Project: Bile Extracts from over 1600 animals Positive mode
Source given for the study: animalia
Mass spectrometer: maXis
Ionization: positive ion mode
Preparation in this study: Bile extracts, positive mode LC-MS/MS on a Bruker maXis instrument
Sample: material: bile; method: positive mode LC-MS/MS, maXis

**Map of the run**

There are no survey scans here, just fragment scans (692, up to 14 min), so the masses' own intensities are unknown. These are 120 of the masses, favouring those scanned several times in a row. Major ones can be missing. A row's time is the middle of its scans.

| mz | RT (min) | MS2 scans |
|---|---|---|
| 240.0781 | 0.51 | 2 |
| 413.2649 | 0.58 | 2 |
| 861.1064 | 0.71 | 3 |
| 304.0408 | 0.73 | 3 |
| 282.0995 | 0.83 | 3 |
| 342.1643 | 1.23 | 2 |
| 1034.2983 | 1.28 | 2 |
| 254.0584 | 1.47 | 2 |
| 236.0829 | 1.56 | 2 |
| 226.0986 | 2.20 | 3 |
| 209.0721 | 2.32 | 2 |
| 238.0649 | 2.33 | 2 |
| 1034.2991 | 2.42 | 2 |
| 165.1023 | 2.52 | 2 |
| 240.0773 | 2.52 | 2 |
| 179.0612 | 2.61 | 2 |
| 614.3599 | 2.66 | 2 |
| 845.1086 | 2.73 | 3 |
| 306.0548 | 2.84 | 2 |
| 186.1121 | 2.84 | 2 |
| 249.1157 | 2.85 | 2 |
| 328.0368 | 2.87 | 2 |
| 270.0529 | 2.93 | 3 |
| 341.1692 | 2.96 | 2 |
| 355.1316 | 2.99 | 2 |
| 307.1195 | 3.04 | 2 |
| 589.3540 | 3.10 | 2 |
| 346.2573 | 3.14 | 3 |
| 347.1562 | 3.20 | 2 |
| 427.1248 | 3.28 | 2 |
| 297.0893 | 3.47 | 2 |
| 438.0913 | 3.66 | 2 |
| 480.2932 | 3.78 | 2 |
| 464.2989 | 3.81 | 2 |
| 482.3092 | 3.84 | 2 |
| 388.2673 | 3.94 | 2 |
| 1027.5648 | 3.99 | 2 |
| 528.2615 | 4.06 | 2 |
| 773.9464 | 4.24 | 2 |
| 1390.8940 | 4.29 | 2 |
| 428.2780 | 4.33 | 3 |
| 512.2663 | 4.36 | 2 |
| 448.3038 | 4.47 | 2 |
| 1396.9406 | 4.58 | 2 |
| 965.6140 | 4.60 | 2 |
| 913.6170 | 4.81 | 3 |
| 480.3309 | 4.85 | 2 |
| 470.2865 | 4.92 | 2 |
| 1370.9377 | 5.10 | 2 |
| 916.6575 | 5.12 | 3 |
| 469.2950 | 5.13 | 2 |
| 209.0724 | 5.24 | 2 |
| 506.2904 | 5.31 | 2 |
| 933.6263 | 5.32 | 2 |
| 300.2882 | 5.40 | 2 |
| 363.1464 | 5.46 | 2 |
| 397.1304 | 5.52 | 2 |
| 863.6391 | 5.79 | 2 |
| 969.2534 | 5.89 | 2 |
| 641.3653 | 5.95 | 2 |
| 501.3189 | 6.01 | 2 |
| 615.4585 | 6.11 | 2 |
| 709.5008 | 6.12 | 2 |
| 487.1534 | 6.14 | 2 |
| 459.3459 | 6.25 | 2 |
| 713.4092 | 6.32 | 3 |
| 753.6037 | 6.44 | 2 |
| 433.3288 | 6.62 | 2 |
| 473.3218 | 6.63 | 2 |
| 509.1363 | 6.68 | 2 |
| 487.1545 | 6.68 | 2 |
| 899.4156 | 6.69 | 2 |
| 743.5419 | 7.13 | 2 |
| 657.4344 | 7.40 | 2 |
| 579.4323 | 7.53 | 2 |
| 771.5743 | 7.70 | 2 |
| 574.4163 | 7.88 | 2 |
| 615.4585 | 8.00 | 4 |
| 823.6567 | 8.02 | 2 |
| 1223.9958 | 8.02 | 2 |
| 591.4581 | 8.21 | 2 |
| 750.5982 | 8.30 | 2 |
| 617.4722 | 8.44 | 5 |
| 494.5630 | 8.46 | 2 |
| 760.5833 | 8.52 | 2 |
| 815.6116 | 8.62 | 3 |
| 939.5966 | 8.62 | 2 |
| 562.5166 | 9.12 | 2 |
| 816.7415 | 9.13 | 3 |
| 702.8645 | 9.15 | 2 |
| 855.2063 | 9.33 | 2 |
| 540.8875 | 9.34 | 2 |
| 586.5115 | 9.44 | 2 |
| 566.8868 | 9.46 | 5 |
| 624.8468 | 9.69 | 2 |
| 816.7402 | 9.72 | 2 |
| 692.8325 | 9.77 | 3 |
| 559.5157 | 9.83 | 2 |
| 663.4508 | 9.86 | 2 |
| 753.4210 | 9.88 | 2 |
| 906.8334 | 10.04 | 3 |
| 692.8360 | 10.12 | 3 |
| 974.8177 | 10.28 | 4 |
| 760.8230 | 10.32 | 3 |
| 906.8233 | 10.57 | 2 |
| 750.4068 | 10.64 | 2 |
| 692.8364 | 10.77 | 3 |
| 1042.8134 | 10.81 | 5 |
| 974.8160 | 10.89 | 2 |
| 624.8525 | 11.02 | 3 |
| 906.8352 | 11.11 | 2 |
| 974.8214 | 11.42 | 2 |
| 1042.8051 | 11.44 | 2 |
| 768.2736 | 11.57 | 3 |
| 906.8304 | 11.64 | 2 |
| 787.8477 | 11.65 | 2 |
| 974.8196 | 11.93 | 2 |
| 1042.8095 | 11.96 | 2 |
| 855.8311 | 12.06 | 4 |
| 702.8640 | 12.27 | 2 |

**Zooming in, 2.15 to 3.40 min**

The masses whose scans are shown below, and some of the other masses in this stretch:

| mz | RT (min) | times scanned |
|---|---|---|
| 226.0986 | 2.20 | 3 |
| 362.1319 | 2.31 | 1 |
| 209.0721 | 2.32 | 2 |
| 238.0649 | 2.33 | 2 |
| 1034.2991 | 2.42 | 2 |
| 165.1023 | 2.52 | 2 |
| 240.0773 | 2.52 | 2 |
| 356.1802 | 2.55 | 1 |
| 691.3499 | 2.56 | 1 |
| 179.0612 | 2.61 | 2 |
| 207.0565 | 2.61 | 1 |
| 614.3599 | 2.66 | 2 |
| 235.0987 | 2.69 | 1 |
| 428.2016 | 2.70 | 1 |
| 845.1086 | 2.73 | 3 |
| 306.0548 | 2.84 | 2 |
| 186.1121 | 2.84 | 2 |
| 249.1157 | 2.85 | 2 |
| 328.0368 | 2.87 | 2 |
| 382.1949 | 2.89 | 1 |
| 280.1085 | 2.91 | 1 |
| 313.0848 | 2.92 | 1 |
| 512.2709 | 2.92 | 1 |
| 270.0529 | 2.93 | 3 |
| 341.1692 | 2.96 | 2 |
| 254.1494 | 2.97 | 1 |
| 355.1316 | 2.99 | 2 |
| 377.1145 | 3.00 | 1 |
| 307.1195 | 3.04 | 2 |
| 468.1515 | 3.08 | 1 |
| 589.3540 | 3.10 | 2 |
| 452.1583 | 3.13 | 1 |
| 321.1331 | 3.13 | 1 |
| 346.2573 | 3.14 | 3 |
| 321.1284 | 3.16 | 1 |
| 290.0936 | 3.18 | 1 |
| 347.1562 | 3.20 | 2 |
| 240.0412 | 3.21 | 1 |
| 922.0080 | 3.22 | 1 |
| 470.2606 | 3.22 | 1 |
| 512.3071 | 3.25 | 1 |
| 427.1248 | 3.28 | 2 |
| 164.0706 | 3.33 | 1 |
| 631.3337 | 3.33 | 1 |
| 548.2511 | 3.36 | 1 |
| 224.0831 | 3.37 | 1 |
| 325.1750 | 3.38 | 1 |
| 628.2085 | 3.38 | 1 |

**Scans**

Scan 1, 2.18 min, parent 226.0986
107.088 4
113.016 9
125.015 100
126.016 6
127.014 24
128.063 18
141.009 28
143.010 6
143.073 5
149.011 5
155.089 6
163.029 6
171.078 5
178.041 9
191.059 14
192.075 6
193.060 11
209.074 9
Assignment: Ion formula probably C12H17ClNO+.
Peak formulas, by exact mass:
- 113.016: C6H6Cl+
- 125.015: C7H6Cl+
- 141.009: C7H6ClO+ loss of C5H11N
- 163.029: C10H8Cl+
- 178.041: C10H9ClN+
- 209.074: C12H14ClO+ loss of NH3

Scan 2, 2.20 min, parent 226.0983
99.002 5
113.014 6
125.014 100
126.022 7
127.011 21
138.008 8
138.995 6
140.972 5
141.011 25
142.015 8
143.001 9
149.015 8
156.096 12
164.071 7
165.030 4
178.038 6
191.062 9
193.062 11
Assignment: Ion formula probably C12H17ClNO+. A better scan would help confirm this.
Peak formulas, by exact mass:
- 113.014: C6H6Cl+
- 125.014: C7H6Cl+
- 138.995: C7H4ClO+ loss of C5H13N
- 141.011: C7H6ClO+ loss of C5H11N
- 149.015: C9H6Cl+
- 191.062: C12H12Cl+ loss of H2O + NH3

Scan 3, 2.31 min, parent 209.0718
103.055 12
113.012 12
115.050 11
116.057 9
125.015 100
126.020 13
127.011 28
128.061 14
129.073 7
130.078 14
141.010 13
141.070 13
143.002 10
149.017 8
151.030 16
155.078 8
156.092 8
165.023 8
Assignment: C12H14ClO+; most likely C12H13ClO as [M+H]+. No structure assigned.
Peak formulas, by exact mass:
- 103.055: C8H7+
- 125.015: C7H6Cl+ loss of C5H8O
- 141.010: C7H6ClO+ loss of C5H8
- 141.070: C11H9+
- 149.017: C9H6Cl+ loss of C3H8O
- 151.030: C9H8Cl+ loss of C3H6O
Chance of each structure for C12H13ClO [M+H]+:
- (2-chlorophenyl)-cyclopentylmethanone, O=C(c1ccccc1Cl)C1CCCC1 (0.18)
- (4-chlorophenyl)-cyclopentylmethanone, O=C(c1ccc(Cl)cc1)C1CCCC1 (0.06)
- other (0.76)

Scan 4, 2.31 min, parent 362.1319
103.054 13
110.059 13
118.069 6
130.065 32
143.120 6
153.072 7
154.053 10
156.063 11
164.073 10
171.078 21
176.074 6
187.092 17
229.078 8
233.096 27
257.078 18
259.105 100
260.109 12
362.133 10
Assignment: Small ions: 130.065 C9H8N+, 103.054 C8H7+.

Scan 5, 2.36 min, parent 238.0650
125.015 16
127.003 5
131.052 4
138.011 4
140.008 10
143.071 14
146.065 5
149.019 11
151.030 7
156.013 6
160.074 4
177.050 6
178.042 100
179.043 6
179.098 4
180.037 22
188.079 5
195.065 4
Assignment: Losses from the precursor: C2H4O2 to 178.042. Tentative formulas, best first: C10H12N3O2S+ 0.25.

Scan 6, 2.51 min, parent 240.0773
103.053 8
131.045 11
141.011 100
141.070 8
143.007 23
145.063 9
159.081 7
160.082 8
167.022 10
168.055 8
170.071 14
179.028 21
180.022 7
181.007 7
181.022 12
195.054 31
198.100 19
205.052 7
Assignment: C12H15ClNO2+; most likely C12H14ClNO2 as [M+H]+. No structure assigned. Much of the strong signal is not assigned to this ion.

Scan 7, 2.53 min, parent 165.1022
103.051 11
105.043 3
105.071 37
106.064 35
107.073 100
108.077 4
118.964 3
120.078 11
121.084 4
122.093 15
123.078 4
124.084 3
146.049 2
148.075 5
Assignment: C9H13N2O+; most likely C9H12N2O as [M+H]+. No structure assigned. Class: Benzene and substituted derivatives.
Peak formulas, by exact mass:
- 105.071: C8H9+ loss of CH4N2O
- 106.064: C7H8N+ loss of C2H5NO
- 148.075: C9H10NO+ loss of NH3

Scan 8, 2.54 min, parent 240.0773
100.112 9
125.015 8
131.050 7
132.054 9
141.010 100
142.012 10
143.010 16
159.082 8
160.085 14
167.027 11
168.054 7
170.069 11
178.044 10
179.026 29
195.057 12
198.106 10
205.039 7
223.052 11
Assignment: The ion is C12H15ClNO2+.
Peak formulas, by exact mass:
- 125.015: C7H6Cl+
- 131.050: C9H7O+
- 141.010: C7H6ClO+ loss of C5H9NO
- 159.082: C11H11O+ loss of CH4ClNO
- 167.027: C9H8ClO+ loss of C3H7NO
- 179.026: C10H8ClO+ loss of C2H7NO
- 195.057: C11H12ClO+ loss of CH3NO
- 205.039: C12H10ClO+ loss of H2O + NH3
- 223.052: C12H12ClO2+ loss of NH3

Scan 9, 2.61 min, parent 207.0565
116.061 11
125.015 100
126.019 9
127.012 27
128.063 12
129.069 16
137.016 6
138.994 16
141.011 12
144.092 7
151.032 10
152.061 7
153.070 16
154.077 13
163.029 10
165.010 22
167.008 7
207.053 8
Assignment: The ion is C12H12ClO+. This ion alone may not settle the call.
Peak formulas, by exact mass:
- 125.015: C7H6Cl+ loss of C5H6O
- 129.069: C10H9+ loss of C2H3ClO
- 137.016: C8H6Cl+ loss of C4H6O
- 138.994: C7H4ClO+ loss of C5H8
- 141.011: C7H6ClO+ loss of C5H6
- 151.032: C9H8Cl+ loss of C3H4O
- 153.070: C12H9+
- 163.029: C10H8Cl+ loss of C2H4O
- 165.010: C9H6ClO+ loss of C3H6

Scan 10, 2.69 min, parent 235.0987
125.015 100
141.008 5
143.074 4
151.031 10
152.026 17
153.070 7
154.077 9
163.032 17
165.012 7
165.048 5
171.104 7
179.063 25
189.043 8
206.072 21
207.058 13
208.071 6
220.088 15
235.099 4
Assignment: Tentative formulas, best first: C13H16ClN2+ 0.80. If right, neutral C13H15ClN2, [M+H]+. Under C13H16ClN2+: fragments: 206.072 C12H13ClN+, 179.063 C11H12Cl+, 165.048 C10H10Cl+, 163.032 C10H8Cl+, 152.026 C8H7ClN+, 151.031 C9H8Cl+, 125.015 C7H6Cl+.

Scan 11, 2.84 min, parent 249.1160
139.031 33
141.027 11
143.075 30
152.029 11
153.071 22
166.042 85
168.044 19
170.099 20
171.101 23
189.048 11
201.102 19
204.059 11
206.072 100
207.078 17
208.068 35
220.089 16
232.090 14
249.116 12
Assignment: Losses from the precursor: NH3 to 232.090, C2H7N to 204.059.

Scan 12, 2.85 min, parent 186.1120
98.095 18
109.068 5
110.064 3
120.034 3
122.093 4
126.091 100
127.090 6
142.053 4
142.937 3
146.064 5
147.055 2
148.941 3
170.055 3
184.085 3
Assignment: C9H16NO3+; most likely C9H15NO3 as [M+H]+. No structure assigned. A better scan would help confirm this.
Peak formulas, by exact mass:
- 98.095: C6H12N+ loss of C3H4O3
- 126.091: C7H12NO+ loss of C2H4O2

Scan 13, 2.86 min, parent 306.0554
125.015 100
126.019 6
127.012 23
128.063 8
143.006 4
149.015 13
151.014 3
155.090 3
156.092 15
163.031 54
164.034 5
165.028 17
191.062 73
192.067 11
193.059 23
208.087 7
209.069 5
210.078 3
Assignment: Tentative formulas, best first: C13H12N3O4S+ 0.13.

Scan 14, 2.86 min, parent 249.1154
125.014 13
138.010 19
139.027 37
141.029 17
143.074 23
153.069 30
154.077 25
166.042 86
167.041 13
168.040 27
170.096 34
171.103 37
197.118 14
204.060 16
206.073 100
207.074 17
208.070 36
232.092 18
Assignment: Tentative formulas, best first: C12H17N4S+ 0.54; C14H18ClN2+ 0.38. If right, neutral C12H16N4S, [M+H]+. Under C12H17N4S+: assigned product ions: 232.092 C12H14N3S+, 206.073 C10H12N3S+, 204.060 C10H10N3S+, 166.042 C7H8N3S+, 138.010 C5H4N3S+.

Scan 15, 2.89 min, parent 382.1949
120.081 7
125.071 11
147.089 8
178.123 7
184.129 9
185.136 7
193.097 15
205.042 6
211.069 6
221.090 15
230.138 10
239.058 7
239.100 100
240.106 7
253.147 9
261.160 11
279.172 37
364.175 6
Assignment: C16H29N3NaO6+; most likely C16H29N3O6 as [M+Na]+. No structure assigned. This ion alone may not settle the call.
Peak formulas, by exact mass:
- 120.081: C8H10N+
- 125.071: C6H9N2O+
- 147.089: C7H12N2Na+
- 178.123: C11H16NO+
- 184.129: C8H19NNaO2+
- 205.042: C4H10N2NaO6+
- 221.090: C9H14N2NaO3+
- 261.160: C15H21N2O2+
- 279.172: C15H23N2O3+

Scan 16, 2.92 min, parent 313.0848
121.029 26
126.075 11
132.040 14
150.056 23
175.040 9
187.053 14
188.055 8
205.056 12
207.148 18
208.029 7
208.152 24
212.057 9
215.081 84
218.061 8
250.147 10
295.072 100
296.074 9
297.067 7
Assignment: Losses from the precursor: H2O to 295.072. Tentative formulas, best first: C13H17N2O5S+ 0.41.

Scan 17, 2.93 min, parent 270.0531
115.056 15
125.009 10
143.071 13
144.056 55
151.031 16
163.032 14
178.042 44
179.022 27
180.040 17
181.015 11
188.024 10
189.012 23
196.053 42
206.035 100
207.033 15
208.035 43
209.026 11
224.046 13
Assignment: Ion formula probably C12H13ClNO4+.
Peak formulas, by exact mass:
- 143.071: C7H11O3+
- 151.031: C9H8Cl+
- 163.032: C10H8Cl+
- 178.042: C10H9ClN+ loss of C2H4O4
- 188.024: C11H7ClN+
- 196.053: C10H11ClNO+ loss of C2H2O3
- 206.035: C11H9ClNO+ loss of CH2O2 + H2O
- 224.046: C11H11ClNO2+ loss of CH2O2

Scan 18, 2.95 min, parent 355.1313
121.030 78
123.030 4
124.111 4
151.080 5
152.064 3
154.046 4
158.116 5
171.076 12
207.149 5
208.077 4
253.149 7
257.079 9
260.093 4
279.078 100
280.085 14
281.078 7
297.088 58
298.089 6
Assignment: Tentative formulas, best first: C16H23N2O5S+ 0.16.

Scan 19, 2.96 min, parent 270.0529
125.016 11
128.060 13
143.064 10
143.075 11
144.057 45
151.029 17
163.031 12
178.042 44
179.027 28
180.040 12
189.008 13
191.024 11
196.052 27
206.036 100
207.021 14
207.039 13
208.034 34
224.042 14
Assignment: Ion formula probably C12H13ClNO4+.
Peak formulas, by exact mass:
- 125.016: C7H6Cl+
- 151.029: C9H8Cl+
- 163.031: C10H8Cl+
- 178.042: C10H9ClN+ loss of C2H4O4
- 179.027: C10H8ClO+ loss of C2H5NO3
- 189.008: C11H6ClO+
- 191.024: C11H8ClO+ loss of CH5NO3
- 196.052: C10H11ClNO+ loss of C2H2O3
- 206.036: C11H9ClNO+ loss of CH2O2 + H2O
- 207.021: C11H8ClO2+ loss of CH5NO2

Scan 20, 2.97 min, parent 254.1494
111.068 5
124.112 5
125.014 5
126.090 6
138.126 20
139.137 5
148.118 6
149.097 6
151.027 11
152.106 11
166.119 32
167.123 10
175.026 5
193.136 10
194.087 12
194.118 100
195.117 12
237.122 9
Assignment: Tentative formulas, best first: C12H20N3O3+ 0.76. If right, neutral C12H19N3O3, [M+H]+. Under C12H20N3O3+: fragment formulas: 237.122 C12H17N2O3+, 194.118 C11H16NO2+, 166.119 C5H16N3O3+, 152.106 C9H14NO+, 149.097 C10H13O+, 138.126 C9H16N+, 126.090 C7H12NO+, 124.112 C8H14N+.

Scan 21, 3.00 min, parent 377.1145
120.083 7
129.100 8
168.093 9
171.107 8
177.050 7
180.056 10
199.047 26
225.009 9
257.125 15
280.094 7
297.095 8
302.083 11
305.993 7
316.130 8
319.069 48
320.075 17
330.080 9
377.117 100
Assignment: Losses from the precursor: C2H5NO2 to 302.083. Tentative formulas, best first: C19H19F2N2O2S+ 0.64. If right, neutral C19H18F2N2O2S, [M+H]+. Under C19H19F2N2O2S+: fragments: 319.069 C16H13F2N2OS+, 302.083 C17H14F2NS+, 297.095 C18H17O2S+, 257.125 C15H17N2O2+.

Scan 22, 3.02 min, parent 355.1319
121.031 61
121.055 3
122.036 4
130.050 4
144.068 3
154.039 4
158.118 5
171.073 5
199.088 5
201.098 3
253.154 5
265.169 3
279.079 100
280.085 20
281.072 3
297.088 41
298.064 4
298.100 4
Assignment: Tentative formulas, best first: C16H23N2O5S+ 0.15.

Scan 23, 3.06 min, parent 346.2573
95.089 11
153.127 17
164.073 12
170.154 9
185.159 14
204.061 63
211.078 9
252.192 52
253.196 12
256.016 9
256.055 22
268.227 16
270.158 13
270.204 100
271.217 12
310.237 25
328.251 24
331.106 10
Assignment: Ion formula probably C18H36NO5+.

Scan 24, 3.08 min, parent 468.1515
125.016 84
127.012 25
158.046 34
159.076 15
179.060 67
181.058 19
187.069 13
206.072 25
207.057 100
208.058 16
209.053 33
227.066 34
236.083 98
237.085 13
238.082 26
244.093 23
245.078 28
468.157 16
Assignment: Tentative formulas, best first: C21H27ClN3O7+ 0.10.

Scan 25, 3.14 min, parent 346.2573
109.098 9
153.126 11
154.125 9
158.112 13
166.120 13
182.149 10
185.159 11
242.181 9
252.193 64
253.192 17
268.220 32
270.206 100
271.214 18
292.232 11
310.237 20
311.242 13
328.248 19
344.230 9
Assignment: Ion formula probably C18H36NO5+.
Peak formulas, by exact mass:
- 153.126: C10H17O+
- 252.193: C15H26NO2+
- 270.206: C15H28NO3+ loss of C3H8O2
- 310.237: C18H32NO3+ loss of 2 H2O
- 328.248: C18H34NO4+ loss of H2O
Chance of each structure for C18H35NO5 [M+H]+:
- Broussonetine D, O=C(CCCCO)CCCCCCCCC1NC(CO)C(O)C1O (0.23)
- Broussonetine C, O=C(CCCO)CCCCCCCCCC1NC(CO)C(O)C1O (0.06)
- CC1NC(CCC(O)CCCCCCC(O)CC(=O)O)CCC1O (0.03)
- other (0.68)

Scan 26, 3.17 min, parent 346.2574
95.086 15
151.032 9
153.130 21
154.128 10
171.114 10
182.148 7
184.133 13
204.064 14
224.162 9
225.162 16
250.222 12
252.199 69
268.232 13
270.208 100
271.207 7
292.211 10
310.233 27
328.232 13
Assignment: Ion formula probably C18H36NO5+.

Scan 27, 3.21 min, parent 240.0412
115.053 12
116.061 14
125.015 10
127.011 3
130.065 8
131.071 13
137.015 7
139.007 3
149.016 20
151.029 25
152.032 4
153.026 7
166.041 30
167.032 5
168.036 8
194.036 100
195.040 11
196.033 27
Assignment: Losses from the precursor: CH2O2 to 194.036, C2H2O3 to 166.041. Tentative formulas, best first: C9H10N3O3S+ 0.33; C11H11ClNO3+ 0.19.

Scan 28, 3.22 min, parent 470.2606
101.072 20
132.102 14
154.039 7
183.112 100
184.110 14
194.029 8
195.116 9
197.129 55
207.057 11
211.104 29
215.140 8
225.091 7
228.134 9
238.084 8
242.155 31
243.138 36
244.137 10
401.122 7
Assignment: C21H36N5O7+; most likely C21H35N5O7 as [M+H]+. No structure assigned. A better scan would help confirm this.
Peak formulas, by exact mass:
- 101.072: C4H9N2O+
- 132.102: C6H14NO2+
- 183.112: C9H15N2O2+
- 184.110: C13H14N+
- 195.116: C15H15+
- 197.129: C10H17N2O2+
- 211.104: C5H15N4O5+
- 215.140: C10H19N2O3+
- 225.091: C15H13O2+
- 228.134: C10H18N3O3+
- 242.155: C16H20NO+
- 243.138: C16H19O2+
Chance of each structure for C21H35N5O7 [M+H]+:
- CC(C)CC(NC(=O)C(CCC(N)=O)NC(=O)C(NC(=O)C1CCC(=O)N1)C(C)C)C(=O)O (in silico) (0.06)
- CCC(C)C(NC(=O)C(CCC(N)=O)NC(=O)C(NC(=O)C1CCC(=O)N1)C(C)C)C(=O)O (in silico) (0.06)
- other (0.88)

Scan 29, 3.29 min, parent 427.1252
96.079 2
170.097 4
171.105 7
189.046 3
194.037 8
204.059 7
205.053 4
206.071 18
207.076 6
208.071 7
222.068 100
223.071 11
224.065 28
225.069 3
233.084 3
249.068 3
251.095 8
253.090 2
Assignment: Tentative formulas, best first: C23H20N2NaO5+ 0.09.

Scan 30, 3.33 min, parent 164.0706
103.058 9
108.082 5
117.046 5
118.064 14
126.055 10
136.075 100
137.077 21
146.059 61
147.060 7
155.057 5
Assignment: The ion is C9H10NO2+.
Peak formulas, by exact mass:
- 108.082: C7H10N+ loss of C2O2
- 118.064: C8H8N+ loss of CH2O2
- 126.055: C6H8NO2+ loss of C3H2
- 136.075: C8H10NO+ loss of CO
- 146.059: C9H8NO+ loss of H2O

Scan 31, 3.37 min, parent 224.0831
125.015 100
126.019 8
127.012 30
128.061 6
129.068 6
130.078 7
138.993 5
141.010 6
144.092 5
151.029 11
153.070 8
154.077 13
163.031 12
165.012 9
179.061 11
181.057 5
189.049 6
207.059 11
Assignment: The ion is C12H15ClNO+. Class: Benzene and substituted derivatives.
Peak formulas, by exact mass:
- 125.015: C7H6Cl+ loss of C5H9NO
- 129.068: C10H9+ loss of C2H6ClNO
- 138.993: C7H4ClO+ loss of C5H11N
- 141.010: C7H6ClO+ loss of C5H9N
- 151.029: C9H8Cl+ loss of C3H7NO
- 163.031: C10H8Cl+ loss of C2H7NO
- 179.061: C11H12Cl+ loss of CH3NO
- 207.059: C12H12ClO+ loss of NH3

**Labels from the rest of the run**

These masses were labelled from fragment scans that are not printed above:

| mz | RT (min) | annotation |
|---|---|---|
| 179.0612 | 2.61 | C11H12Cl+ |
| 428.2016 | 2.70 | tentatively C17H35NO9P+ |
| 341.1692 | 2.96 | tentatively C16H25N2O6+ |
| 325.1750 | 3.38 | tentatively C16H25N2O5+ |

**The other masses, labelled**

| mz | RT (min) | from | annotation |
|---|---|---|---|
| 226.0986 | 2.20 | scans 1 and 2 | tentatively C12H17ClNO+ |
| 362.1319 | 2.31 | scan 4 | not assigned |
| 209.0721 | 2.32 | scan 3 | probably C12H13ClO [M+H]+ |
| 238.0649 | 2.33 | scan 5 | not assigned |
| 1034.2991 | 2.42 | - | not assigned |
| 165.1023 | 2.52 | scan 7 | probably C9H12N2O [M+H]+ |
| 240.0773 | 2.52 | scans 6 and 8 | probably C12H14ClNO2 [M+H]+ (the spectrum may be mixed) |
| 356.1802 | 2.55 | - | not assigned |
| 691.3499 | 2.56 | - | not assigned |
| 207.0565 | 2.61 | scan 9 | probably C12H12ClO+ |
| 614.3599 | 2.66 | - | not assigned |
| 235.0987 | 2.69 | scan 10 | not assigned |
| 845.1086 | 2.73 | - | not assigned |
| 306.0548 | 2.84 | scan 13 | not assigned |
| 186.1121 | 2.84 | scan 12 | probably C9H15NO3 [M+H]+ |
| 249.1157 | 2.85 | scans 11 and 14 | not assigned |
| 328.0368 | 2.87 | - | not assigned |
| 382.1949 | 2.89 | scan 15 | probably C16H29N3O6 [M+Na]+ |
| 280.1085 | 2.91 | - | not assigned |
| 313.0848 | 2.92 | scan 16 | not assigned |
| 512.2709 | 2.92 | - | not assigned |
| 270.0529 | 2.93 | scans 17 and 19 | tentatively C12H13ClNO4+ |
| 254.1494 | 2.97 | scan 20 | not assigned |
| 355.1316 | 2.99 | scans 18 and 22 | not assigned |
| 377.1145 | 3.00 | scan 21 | not assigned |
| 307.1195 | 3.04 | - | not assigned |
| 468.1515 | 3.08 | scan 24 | not assigned |
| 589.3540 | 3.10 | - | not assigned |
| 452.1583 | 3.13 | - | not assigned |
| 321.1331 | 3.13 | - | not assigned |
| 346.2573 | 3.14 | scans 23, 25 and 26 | tentatively C18H36NO5+ |
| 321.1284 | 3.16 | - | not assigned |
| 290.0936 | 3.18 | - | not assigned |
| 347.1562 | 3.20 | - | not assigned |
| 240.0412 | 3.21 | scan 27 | not assigned |
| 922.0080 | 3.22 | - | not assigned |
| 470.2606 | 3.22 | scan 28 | probably C21H35N5O7 [M+H]+ |
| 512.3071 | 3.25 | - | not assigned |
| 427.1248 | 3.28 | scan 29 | not assigned |
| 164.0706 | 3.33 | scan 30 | C9H10NO2+ |
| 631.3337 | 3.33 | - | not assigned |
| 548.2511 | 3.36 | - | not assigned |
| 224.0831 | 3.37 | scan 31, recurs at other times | C12H15ClNO+ (perhaps background, or a peak's tail) |
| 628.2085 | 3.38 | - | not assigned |